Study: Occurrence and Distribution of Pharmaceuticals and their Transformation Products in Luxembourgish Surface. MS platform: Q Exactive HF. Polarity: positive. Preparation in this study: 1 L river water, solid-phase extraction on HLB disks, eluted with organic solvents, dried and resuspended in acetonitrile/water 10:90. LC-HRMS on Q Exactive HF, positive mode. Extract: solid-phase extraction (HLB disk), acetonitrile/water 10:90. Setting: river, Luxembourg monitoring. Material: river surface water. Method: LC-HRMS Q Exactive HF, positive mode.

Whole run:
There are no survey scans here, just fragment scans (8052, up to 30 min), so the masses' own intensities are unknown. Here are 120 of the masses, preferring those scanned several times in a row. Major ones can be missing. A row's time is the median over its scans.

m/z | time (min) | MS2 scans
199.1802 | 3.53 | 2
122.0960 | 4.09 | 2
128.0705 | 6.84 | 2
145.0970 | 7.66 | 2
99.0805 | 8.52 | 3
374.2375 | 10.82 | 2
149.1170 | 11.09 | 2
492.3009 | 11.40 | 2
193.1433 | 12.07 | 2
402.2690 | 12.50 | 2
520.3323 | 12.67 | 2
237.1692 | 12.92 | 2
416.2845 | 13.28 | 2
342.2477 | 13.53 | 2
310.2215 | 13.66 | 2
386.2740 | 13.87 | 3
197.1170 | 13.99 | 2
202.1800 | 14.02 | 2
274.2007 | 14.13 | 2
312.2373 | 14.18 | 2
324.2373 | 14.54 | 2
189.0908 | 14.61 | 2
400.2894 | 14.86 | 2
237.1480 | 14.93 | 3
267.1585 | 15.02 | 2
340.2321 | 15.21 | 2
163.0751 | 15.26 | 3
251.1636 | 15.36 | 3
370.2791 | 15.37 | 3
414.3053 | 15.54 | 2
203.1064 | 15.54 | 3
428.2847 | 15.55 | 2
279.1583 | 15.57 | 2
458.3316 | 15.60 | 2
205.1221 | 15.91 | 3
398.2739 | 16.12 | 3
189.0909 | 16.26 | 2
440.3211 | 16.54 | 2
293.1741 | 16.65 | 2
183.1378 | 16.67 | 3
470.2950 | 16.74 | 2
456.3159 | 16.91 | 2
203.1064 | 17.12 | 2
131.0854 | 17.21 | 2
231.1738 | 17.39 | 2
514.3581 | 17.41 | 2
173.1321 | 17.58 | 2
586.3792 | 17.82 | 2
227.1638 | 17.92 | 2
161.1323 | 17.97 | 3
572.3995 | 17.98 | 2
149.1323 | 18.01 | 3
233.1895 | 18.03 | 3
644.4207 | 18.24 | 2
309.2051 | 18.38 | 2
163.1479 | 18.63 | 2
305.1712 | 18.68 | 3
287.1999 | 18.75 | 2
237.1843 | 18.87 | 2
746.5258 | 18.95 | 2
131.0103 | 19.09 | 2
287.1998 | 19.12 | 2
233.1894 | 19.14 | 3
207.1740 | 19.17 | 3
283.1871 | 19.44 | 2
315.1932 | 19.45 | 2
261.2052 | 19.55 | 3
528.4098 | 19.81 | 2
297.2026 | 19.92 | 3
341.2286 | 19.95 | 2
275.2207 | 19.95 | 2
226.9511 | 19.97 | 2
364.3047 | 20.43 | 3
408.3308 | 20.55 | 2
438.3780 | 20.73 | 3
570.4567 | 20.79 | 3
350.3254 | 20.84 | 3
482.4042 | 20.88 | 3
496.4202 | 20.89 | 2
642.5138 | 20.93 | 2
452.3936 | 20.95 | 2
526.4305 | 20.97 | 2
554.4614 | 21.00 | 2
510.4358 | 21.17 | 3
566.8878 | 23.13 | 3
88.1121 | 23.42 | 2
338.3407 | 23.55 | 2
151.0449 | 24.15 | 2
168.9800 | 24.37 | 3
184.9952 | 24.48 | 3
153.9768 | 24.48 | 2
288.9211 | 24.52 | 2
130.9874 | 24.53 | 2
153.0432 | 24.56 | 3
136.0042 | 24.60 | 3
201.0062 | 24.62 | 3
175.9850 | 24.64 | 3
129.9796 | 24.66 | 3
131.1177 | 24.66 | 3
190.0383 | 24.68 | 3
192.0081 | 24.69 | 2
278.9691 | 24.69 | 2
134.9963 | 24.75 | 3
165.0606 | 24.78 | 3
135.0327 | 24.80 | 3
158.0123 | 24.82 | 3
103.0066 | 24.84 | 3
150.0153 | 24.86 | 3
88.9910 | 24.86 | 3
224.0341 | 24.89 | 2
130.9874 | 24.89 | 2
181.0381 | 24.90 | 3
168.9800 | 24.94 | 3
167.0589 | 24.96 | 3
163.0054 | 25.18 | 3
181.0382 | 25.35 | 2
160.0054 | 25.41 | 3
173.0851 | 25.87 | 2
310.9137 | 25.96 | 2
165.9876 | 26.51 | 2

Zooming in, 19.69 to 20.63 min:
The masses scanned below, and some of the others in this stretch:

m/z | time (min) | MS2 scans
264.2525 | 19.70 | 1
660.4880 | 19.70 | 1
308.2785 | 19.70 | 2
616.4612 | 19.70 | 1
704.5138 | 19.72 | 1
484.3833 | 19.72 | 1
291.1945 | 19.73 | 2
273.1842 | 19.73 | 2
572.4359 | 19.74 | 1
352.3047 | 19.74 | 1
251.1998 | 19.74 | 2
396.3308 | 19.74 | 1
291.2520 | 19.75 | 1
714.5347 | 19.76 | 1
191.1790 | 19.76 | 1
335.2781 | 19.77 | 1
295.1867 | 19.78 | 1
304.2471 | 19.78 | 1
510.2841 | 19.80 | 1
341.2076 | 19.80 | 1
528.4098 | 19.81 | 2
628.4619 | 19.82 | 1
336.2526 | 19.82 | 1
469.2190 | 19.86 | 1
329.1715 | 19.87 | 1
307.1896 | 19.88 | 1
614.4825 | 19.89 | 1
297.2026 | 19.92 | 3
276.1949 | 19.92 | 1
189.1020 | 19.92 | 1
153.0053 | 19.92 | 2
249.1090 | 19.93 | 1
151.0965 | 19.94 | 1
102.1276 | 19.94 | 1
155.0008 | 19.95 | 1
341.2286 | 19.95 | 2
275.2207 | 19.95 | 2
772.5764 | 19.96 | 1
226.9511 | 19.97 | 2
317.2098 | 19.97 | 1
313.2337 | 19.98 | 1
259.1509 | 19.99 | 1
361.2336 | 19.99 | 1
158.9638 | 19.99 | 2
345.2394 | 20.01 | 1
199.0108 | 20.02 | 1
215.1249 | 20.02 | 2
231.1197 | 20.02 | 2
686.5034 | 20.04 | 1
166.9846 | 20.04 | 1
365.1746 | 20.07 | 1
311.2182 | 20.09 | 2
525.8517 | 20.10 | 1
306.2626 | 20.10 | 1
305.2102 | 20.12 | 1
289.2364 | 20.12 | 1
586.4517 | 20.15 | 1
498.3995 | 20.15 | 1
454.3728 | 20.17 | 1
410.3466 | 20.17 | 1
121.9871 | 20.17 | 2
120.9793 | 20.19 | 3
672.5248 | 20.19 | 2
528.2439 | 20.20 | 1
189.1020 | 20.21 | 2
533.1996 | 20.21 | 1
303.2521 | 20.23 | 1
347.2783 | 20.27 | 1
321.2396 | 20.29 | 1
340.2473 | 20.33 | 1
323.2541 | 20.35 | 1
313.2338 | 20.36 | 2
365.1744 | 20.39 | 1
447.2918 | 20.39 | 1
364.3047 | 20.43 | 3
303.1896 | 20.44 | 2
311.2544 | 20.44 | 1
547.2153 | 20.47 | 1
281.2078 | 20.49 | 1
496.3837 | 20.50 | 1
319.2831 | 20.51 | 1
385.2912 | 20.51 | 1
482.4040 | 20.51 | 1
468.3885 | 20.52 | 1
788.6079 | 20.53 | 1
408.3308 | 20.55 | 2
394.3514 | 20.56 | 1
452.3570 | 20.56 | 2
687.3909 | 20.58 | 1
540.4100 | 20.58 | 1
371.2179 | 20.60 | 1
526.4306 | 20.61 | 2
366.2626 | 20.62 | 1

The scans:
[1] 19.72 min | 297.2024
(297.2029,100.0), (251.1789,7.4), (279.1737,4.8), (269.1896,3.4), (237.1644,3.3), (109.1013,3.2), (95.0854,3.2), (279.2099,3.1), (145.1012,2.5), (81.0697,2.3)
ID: Fragments with one fitting formula: 95.0854 C7H11+, 81.0697 C6H9+.

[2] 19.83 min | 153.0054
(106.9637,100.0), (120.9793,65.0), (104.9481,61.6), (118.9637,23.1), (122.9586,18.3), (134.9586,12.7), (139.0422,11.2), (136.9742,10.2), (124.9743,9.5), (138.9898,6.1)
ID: Likely inorganic or metal-containing ion. Confidence 0.80.

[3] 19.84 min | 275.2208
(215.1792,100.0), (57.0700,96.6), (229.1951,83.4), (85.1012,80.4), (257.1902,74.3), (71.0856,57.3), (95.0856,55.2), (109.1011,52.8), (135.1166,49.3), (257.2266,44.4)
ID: Fragments with one fitting formula: 85.1012 C6H13+, 71.0856 C5H11+, 57.0700 C4H9+.

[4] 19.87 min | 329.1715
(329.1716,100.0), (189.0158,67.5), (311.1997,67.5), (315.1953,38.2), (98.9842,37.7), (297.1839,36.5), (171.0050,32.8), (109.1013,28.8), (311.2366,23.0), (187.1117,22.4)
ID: Tentative composition C18H26NaO4+. This ion alone may not settle the call. Confidence 0.77.
Annotated peaks:
  109.1013 C8H13+
  187.1117 C13H15O+
  189.0158 C8H6NaO4+
  329.1716 C18H26NaO4+ (precursor)

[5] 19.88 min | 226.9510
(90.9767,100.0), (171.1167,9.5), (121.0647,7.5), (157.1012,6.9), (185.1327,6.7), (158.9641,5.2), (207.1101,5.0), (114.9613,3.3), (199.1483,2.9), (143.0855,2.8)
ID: Likely salt cluster ion. Confidence 0.97.

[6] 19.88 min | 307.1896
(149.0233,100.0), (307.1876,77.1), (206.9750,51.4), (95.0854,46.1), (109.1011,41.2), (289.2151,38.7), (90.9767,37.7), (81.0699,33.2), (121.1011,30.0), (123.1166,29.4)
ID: Tentative composition C18H27O4+. Confidence 0.68.
Annotated peaks:
  81.0699 C6H9+
  95.0854 C7H11+
  109.1011 C8H13+
  121.1011 C9H13+
  123.1166 C9H15+
  149.0233 C8H5O3+
  307.1876 C18H27O4+ (precursor)

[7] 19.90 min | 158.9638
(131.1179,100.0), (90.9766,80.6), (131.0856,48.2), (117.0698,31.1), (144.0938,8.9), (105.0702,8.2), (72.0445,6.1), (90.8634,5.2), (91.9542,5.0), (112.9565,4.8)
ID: Likely salt cluster ion. A better scan would help confirm this. Confidence 0.78.

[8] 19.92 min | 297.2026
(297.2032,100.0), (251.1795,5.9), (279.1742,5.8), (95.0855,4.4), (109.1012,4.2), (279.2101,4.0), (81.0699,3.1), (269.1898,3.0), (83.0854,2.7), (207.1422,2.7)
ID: Fragments with one fitting formula: 95.0855 C7H11+, 83.0854 C6H11+, 81.0699 C6H9+.

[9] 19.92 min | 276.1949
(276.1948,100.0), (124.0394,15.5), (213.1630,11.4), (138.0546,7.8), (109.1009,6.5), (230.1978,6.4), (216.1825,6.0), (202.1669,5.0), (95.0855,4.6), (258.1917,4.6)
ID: Tentative composition C17H26NO2+. Confidence 0.52.
Annotated peaks:
  95.0855 C7H11+
  109.1009 C8H13+
  124.0394 C6H6NO2+
  138.0546 C7H8NO2+
  213.1630 C16H21+ (CH5NO2 lost)
  276.1948 C17H26NO2+ (precursor)

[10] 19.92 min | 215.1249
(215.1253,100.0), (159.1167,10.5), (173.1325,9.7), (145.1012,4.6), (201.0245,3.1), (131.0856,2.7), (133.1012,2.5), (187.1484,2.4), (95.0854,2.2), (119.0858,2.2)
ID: Unassigned.

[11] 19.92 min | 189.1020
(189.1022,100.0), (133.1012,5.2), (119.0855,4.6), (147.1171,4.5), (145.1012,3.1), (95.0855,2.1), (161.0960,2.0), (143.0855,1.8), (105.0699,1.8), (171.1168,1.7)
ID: Tentative composition C11H13N2O+. Confidence 0.79.
Annotated peaks:
  95.0855 C7H11+ (C4H2N2O lost)
  105.0699 C8H9+ (C3H4N2O lost)
  119.0855 C9H11+ (C2H2N2O lost)
  133.1012 C10H13+ (CN2O lost)
  189.1022 C11H13N2O+ (precursor)
Possible structures for C11H12N2O [M+H]+ (probability):
  Antipyrine, Cc1cc(=O)n(-c2ccccc2)n1C: 0.21
  something else: 0.79

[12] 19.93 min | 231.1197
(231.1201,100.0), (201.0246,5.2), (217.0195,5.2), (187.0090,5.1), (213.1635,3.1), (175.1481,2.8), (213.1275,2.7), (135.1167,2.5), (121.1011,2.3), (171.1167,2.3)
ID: Fragments with one fitting formula: 171.1167 C13H15+, 121.1011 C9H13+.

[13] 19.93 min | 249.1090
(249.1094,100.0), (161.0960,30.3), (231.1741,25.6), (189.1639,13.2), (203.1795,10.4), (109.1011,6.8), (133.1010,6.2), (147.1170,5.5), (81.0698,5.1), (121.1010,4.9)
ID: Fragments with one fitting formula: 147.1170 C11H15+, 133.1010 C10H13+, 121.1010 C9H13+, 109.1011 C8H13+, 81.0698 C6H9+.

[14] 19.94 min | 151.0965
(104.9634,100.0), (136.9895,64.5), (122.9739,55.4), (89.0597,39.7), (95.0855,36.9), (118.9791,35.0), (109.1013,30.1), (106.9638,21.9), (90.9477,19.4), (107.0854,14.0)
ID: C6H15O4+; most likely C6H14O4 as [M+H]+. No structure assigned. Much of the strong signal is not assigned to this ion.

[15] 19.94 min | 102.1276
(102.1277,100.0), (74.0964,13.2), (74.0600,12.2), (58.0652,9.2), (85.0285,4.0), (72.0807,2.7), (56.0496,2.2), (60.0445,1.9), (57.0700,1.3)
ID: Tentatively Triethylamine, CCN(CC)CC (C6H15N, [M+H]+). Confidence 0.56.
Annotated peaks:
  57.0700 C4H9+ (C2H7N lost)
  58.0652 C3H8N+ (C3H8 lost)
  72.0807 C4H10N+ (C2H6 lost)
  74.0964 C4H12N+ (C2H4 lost)
  102.1277 C6H16N+ (precursor)
Possible structures for C6H15N [M+H]+ (probability):
  Triethylamine, CCN(CC)CC: 0.56
  something else: 0.44

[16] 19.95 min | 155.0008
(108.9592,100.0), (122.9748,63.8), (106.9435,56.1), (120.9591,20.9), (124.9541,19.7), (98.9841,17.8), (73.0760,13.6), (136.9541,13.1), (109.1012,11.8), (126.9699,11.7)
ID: Neutral losses: C2H4 to 126.9699, CH4O to 122.9748, C2H6O to 108.9592.

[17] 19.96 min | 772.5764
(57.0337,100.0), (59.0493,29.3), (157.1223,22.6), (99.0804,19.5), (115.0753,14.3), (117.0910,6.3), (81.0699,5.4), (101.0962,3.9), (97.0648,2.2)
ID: C39H82NO13+; most likely C39H78O13 as [M+NH4]+. No structure assigned. Confidence 0.82.
Annotated peaks:
  57.0337 C3H5O+
  59.0493 C3H7O+
  81.0699 C6H9+
  99.0804 C6H11O+
  115.0753 C6H11O2+
  117.0910 C6H13O2+
  157.1223 C9H17O2+
Possible structures for C39H78O13 [M+NH4]+ (probability):
  C=CCOCC(C)OCC(C)OCC(C)OCC(C)OCC(C)OCC(C)OCC(C)OCC(C)OCC(C)OCC(C)OCC(C)OCC(C)O (in silico): 0.13
  C=CCOC(C)COC(C)COC(C)COC(C)COC(C)COC(C)COC(C)COC(C)COC(C)COC(C)COC(C)COC(C)CO (in silico): 0.06
  something else: 0.81

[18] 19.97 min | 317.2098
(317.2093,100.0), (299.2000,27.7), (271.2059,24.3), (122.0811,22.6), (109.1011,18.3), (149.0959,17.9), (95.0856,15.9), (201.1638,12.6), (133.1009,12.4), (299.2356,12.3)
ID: Tentative composition C20H29O3+. Confidence 0.88.
Annotated peaks:
  95.0856 C7H11+
  109.1011 C8H13+
  133.1009 C10H13+
  149.0959 C10H13O+
  201.1638 C15H21+
  271.2059 C19H27O+ (CH2O2 lost)
  299.2000 C20H27O2+ (H2O lost)
  317.2093 C20H29O3+ (precursor)
Possible structures for C20H28O3 [M+H]+ (probability):
  CC(C)(O)c1ccc2c(c1)CCC1C(C)(C(=O)O)CCCC21C: 0.21
  12-hydroxy-kaura-9(11),16-dien-18-oic acid, C=C1CC23CCC4C(C)(C(=O)O)CCCC4(C)C2=CC(O)C1C3: 0.12
  CC1(C(=O)O)CCCC2(C)C3=CCC4CC3(C=C4CO)CCC12: 0.03
  something else: 0.64

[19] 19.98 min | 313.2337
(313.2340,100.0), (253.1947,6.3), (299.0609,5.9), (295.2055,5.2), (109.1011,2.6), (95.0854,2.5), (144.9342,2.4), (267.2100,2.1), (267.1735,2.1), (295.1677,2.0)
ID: Tentative composition C16H34NaO4+. This ion alone may not settle the call.

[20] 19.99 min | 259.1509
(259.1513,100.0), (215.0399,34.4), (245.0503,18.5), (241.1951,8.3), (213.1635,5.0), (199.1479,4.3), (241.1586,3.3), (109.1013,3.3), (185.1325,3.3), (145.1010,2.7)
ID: Fragments with one fitting formula: 145.1010 C11H13+, 109.1013 C8H13+.

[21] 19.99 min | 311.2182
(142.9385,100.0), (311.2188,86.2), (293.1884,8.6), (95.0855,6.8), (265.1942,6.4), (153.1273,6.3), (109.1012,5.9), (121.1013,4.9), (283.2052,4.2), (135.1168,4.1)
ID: Fragments with one fitting formula: 109.1012 C8H13+, 95.0855 C7H11+.

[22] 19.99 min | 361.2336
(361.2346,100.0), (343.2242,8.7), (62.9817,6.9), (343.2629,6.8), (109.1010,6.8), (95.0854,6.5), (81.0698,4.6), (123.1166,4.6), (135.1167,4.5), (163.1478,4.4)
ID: Tentative composition C20H34NaO4+. A better scan would help confirm this. Confidence 0.74.
Annotated peaks:
  81.0698 C6H9+
  95.0854 C7H11+
  109.1010 C8H13+
  123.1166 C9H15+
  135.1167 C10H15+
  163.1478 C12H19+
  343.2242 C20H32NaO3+ (H2O lost)
  361.2346 C20H34NaO4+ (precursor)

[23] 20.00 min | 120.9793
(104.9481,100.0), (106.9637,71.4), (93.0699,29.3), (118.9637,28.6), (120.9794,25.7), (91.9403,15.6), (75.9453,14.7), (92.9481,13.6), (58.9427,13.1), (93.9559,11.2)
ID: Likely inorganic or metal-containing ion. Confidence 0.80.

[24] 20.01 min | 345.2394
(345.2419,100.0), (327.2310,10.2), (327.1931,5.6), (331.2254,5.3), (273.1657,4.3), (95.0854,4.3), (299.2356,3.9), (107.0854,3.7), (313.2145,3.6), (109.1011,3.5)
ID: Neutral losses: CH4O to 313.2145. Fragments with one fitting formula: 109.1011 C8H13+, 107.0854 C8H11+, 95.0854 C7H11+.

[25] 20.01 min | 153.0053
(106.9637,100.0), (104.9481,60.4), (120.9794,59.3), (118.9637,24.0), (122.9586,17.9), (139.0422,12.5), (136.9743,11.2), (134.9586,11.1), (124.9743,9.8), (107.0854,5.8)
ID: Likely inorganic or metal-containing ion. Confidence 0.80.

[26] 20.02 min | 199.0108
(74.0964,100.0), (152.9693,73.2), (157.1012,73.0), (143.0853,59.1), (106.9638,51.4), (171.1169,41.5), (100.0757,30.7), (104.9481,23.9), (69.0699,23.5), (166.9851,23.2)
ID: Reads as nickel adduct ion (NiC4H13O5+). Confidence 0.73.

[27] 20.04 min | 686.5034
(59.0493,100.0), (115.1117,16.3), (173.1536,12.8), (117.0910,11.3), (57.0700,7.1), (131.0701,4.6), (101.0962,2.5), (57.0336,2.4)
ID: Tentative composition C34H72NO12+. This ion alone may not settle the call. Confidence 0.53.
Annotated peaks:
  57.0700 C4H9+
  59.0493 C3H7O+
  115.1117 C7H15O+
  117.0910 C6H13O2+
  131.0701 C6H11O3+
  173.1536 C10H21O2+

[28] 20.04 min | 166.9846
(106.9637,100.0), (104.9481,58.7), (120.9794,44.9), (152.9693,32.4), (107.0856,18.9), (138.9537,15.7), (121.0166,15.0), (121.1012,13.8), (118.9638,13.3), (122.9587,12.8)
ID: Likely inorganic or metal-containing ion. Confidence 0.80.

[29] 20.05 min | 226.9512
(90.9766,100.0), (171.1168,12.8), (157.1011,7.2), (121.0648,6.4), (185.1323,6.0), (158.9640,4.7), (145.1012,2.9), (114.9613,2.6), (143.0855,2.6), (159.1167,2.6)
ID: Likely salt cluster ion. Confidence 0.97.

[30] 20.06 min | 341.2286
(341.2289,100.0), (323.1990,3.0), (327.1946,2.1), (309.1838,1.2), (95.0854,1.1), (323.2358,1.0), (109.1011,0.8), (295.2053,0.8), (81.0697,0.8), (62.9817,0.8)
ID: Fragments with one fitting formula: 109.1011 C8H13+, 95.0854 C7H11+, 81.0697 C6H9+.

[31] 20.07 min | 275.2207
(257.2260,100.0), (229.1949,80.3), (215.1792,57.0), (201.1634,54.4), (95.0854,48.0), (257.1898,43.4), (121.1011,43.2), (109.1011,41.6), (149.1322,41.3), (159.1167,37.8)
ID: No annotation.

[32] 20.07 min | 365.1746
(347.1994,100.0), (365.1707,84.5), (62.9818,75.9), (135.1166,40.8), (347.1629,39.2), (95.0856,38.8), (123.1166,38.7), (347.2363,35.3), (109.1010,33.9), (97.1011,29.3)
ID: Tentative composition C23H25O4+. Confidence 0.57.
Annotated peaks:
  95.0856 C7H11+
  97.1011 C7H13+
  109.1010 C8H13+
  123.1166 C9H15+
  135.1166 C10H15+
  347.1629 C23H23O3+ (H2O lost)
  365.1707 C23H25O4+ (precursor)

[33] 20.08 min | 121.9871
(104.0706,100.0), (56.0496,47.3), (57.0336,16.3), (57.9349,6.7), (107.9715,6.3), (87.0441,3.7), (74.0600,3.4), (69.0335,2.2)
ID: Likely inorganic or metal-containing ion. A better scan would help confirm this. Confidence 0.78.

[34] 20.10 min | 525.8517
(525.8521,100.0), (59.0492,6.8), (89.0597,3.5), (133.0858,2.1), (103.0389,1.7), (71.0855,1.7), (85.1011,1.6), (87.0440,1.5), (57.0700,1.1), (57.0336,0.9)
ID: Fragments with one fitting formula: 133.0858 C6H13O3+, 103.0389 C4H7O3+, 89.0597 C4H9O2+, 87.0440 C4H7O2+, 85.1011 C6H13+, 71.0855 C5H11+, 59.0492 C3H7O+, 57.0700 C4H9+, 57.0336 C3H5O+. Possible markers: 133.0858 (polyethylene glycol unit), 89.0597 (polyethylene glycol unit).

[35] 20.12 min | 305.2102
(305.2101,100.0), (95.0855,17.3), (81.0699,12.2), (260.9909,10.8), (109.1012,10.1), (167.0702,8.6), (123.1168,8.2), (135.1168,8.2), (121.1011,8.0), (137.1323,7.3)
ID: Tentative composition C19H29O3+. Confidence 0.89.
Annotated peaks:
  81.0699 C6H9+
  95.0855 C7H11+
  109.1012 C8H13+
  121.1011 C9H13+
  123.1168 C9H15+
  135.1168 C10H15+
  137.1323 C10H17+
  167.0702 C9H11O3+
  305.2101 C19H29O3+ (precursor)

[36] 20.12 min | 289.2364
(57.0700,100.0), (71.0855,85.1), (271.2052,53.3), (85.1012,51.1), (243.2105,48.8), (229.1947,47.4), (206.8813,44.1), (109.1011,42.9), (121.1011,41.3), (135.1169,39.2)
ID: Tentative composition C16H33O4+. This spectrum alone may not be enough to confirm it. Confidence 0.70.
Annotated peaks:
  57.0700 C4H9+
  71.0855 C5H11+
  85.1012 C6H13+
  109.1011 C8H13+
  121.1011 C9H13+
  135.1169 C10H15+

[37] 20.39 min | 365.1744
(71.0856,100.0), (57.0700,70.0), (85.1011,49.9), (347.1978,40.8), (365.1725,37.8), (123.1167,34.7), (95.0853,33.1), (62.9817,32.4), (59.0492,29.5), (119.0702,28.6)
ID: Tentative composition C23H25O4+. Confidence 0.59.
Annotated peaks:
  57.0700 C4H9+
  59.0492 C3H7O+
  71.0856 C5H11+
  85.1011 C6H13+
  95.0853 C7H11+
  119.0702 C5H11O3+
  123.1167 C9H15+
  365.1725 C23H25O4+ (precursor)

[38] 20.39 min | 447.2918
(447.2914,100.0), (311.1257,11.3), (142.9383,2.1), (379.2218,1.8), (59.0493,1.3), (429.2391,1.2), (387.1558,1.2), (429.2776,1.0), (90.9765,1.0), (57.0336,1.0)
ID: Fragments with one fitting formula: 59.0493 C3H7O+, 57.0336 C3H5O+.

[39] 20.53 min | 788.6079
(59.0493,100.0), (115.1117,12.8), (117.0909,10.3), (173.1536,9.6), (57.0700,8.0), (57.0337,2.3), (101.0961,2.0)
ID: C40H86NO13+; most likely C40H82O13 as [M+NH4]+. No structure assigned. Confidence 0.88.
Annotated peaks:
  57.0700 C4H9+
  59.0493 C3H7O+
  115.1117 C7H15O+
  117.0909 C6H13O2+
  173.1536 C10H21O2+
Possible structures for C40H82O13 [M+NH4]+ (probability):
  CCCCOCC(C)OCC(C)OCC(C)OCC(C)OCC(C)OCC(C)OCC(C)OCC(C)OCC(C)OCC(C)OCC(C)OCC(C)O: 0.40
  CCCCOC(C)COC(C)COC(C)COC(C)COC(C)COC(C)COC(C)COC(C)COC(C)COC(C)COC(C)COC(C)CO: 0.26
  something else: 0.34

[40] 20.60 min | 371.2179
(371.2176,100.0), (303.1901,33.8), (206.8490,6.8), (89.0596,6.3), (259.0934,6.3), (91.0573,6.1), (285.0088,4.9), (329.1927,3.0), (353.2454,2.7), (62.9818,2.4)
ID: Tentative composition C21H32NaO4+. A better scan would help confirm this.

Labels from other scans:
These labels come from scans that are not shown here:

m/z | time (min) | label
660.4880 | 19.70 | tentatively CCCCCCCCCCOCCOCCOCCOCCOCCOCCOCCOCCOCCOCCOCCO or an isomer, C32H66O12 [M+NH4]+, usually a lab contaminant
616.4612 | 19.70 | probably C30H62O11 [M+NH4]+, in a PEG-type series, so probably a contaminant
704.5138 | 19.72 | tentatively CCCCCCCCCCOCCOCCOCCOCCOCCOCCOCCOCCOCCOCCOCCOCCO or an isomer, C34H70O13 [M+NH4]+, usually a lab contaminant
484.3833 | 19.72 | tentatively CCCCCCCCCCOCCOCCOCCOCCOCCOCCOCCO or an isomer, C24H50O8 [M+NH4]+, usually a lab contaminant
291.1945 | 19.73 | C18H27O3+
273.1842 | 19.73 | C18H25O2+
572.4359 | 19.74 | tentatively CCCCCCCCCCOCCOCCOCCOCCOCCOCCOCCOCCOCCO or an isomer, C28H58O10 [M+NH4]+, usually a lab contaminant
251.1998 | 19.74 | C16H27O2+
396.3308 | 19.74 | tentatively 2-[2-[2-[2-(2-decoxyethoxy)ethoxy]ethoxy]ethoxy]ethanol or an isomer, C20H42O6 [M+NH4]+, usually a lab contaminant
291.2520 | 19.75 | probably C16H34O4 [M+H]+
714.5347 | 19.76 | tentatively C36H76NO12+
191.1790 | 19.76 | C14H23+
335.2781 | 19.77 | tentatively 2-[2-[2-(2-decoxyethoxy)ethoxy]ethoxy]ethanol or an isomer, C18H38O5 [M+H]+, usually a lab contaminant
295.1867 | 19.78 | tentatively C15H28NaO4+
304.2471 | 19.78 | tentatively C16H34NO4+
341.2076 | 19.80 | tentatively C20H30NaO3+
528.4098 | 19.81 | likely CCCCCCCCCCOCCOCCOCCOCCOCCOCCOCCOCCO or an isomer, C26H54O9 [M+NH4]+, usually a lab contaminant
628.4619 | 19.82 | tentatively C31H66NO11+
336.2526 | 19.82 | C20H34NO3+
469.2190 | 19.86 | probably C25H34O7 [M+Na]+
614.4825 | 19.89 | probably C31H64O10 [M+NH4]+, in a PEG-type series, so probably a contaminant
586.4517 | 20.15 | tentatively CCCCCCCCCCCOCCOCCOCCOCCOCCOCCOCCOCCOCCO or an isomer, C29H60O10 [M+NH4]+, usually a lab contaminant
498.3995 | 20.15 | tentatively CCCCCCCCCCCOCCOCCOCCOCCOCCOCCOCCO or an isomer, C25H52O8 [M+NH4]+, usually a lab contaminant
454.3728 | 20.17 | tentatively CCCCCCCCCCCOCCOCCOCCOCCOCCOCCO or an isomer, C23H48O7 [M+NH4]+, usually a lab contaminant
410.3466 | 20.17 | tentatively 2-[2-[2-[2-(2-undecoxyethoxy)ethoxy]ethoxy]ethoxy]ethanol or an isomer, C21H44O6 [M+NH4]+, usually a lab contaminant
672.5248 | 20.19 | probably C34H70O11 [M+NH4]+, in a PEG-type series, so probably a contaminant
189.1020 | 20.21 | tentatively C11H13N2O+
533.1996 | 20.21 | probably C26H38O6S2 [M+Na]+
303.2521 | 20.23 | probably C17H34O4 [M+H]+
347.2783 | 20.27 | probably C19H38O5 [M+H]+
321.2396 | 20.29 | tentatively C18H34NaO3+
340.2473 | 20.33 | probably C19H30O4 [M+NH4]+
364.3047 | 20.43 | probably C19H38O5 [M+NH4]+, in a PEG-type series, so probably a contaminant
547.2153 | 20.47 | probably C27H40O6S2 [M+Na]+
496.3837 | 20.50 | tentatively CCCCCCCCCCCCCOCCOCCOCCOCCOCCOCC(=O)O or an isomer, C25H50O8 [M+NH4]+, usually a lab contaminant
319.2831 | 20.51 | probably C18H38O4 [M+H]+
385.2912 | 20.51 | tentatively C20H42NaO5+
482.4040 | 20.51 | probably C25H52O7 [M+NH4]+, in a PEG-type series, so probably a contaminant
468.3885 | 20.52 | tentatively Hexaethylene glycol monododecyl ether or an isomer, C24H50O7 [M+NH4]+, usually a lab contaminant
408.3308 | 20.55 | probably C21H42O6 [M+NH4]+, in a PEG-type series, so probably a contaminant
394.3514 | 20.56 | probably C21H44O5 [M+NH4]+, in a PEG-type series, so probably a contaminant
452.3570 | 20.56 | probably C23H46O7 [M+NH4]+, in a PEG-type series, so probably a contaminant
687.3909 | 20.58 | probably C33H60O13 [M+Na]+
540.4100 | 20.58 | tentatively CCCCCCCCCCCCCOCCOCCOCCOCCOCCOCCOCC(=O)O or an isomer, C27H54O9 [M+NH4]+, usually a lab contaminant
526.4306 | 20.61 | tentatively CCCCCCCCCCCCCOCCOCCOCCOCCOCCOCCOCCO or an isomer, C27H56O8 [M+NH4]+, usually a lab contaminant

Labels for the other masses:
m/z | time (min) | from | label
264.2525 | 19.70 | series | likely an ethoxylated polymer, one of a series with steps of C2H4O
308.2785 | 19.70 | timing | probably [M+NH4]+ of the molecule that gives 291.2520 (C16H34O4)
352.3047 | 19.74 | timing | probably [M+NH4]+ of the molecule that gives 335.2781 (C18H38O5), usually a lab contaminant
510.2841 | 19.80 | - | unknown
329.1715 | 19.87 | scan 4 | tentatively C18H26NaO4+
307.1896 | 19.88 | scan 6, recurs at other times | tentatively C18H27O4+ (perhaps background, or a peak's tail)
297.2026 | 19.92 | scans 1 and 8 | unknown
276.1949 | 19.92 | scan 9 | tentatively C17H26NO2+
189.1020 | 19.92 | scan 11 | tentatively C11H13N2O+
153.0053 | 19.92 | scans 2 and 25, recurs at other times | probably an inorganic or metal-containing ion (perhaps background, or a peak's tail)
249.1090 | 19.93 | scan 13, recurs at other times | unknown (perhaps background, or a peak's tail)
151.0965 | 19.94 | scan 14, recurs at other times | probably C6H14O4 [M+H]+ (the spectrum may be mixed) (perhaps background, or a peak's tail)
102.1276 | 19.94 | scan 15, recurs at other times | tentatively Triethylamine, C6H15N [M+H]+, usually a lab contaminant (perhaps background, or a peak's tail)
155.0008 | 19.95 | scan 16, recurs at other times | unknown (perhaps background, or a peak's tail)
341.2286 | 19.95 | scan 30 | unknown
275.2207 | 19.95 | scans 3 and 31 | unknown
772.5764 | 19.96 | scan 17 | probably C39H78O13 [M+NH4]+
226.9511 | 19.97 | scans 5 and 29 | probably a salt cluster ion
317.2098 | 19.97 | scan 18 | tentatively C20H29O3+
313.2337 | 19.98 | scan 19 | tentatively C16H34NaO4+
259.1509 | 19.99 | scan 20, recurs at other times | unknown (perhaps background, or a peak's tail)
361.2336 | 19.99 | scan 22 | tentatively C20H34NaO4+
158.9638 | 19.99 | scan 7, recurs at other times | probably a salt cluster ion (perhaps background, or a peak's tail)
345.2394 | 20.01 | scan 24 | unknown
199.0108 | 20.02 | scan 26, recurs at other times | probably a nickel adduct ion (perhaps background, or a peak's tail)
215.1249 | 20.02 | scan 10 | unknown
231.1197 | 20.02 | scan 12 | unknown
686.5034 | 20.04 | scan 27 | tentatively C34H72NO12+
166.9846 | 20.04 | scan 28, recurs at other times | probably an inorganic or metal-containing ion (perhaps background, or a peak's tail)
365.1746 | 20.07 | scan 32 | tentatively C23H25O4+
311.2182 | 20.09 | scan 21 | unknown
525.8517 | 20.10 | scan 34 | unknown
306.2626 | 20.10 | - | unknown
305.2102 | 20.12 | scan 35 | tentatively C19H29O3+
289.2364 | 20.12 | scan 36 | tentatively C16H33O4+
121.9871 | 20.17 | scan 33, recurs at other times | probably an inorganic or metal-containing ion (perhaps background, or a peak's tail)
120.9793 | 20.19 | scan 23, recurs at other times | probably an inorganic or metal-containing ion (perhaps background, or a peak's tail)
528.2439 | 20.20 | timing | probably [M+NH4]+ of the molecule that gives 533.1996 (C26H38O6S2)
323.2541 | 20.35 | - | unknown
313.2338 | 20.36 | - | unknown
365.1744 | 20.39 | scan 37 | tentatively C23H25O4+
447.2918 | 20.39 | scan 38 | unknown
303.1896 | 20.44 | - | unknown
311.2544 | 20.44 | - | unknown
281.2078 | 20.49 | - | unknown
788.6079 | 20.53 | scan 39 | probably C40H82O13 [M+NH4]+
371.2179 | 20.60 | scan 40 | tentatively C21H32NaO4+
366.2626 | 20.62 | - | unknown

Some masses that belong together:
- At 19.75 min, 2 masses probably come from one molecule, C16H34O4: 291.2520 [M+H]+ and 308.2785 [M+NH4]+.
- At 19.77 min, 2 masses probably come from one molecule, tentatively 2-[2-[2-(2-decoxyethoxy)ethoxy]ethoxy]ethanol or an isomer (C18H38O5), usually a lab contaminant: 335.2781 [M+H]+ and 352.3047 [M+NH4]+.
- At 20.21 min, 2 masses probably come from one molecule, C26H38O6S2: 533.1996 [M+Na]+ and 528.2439 [M+NH4]+.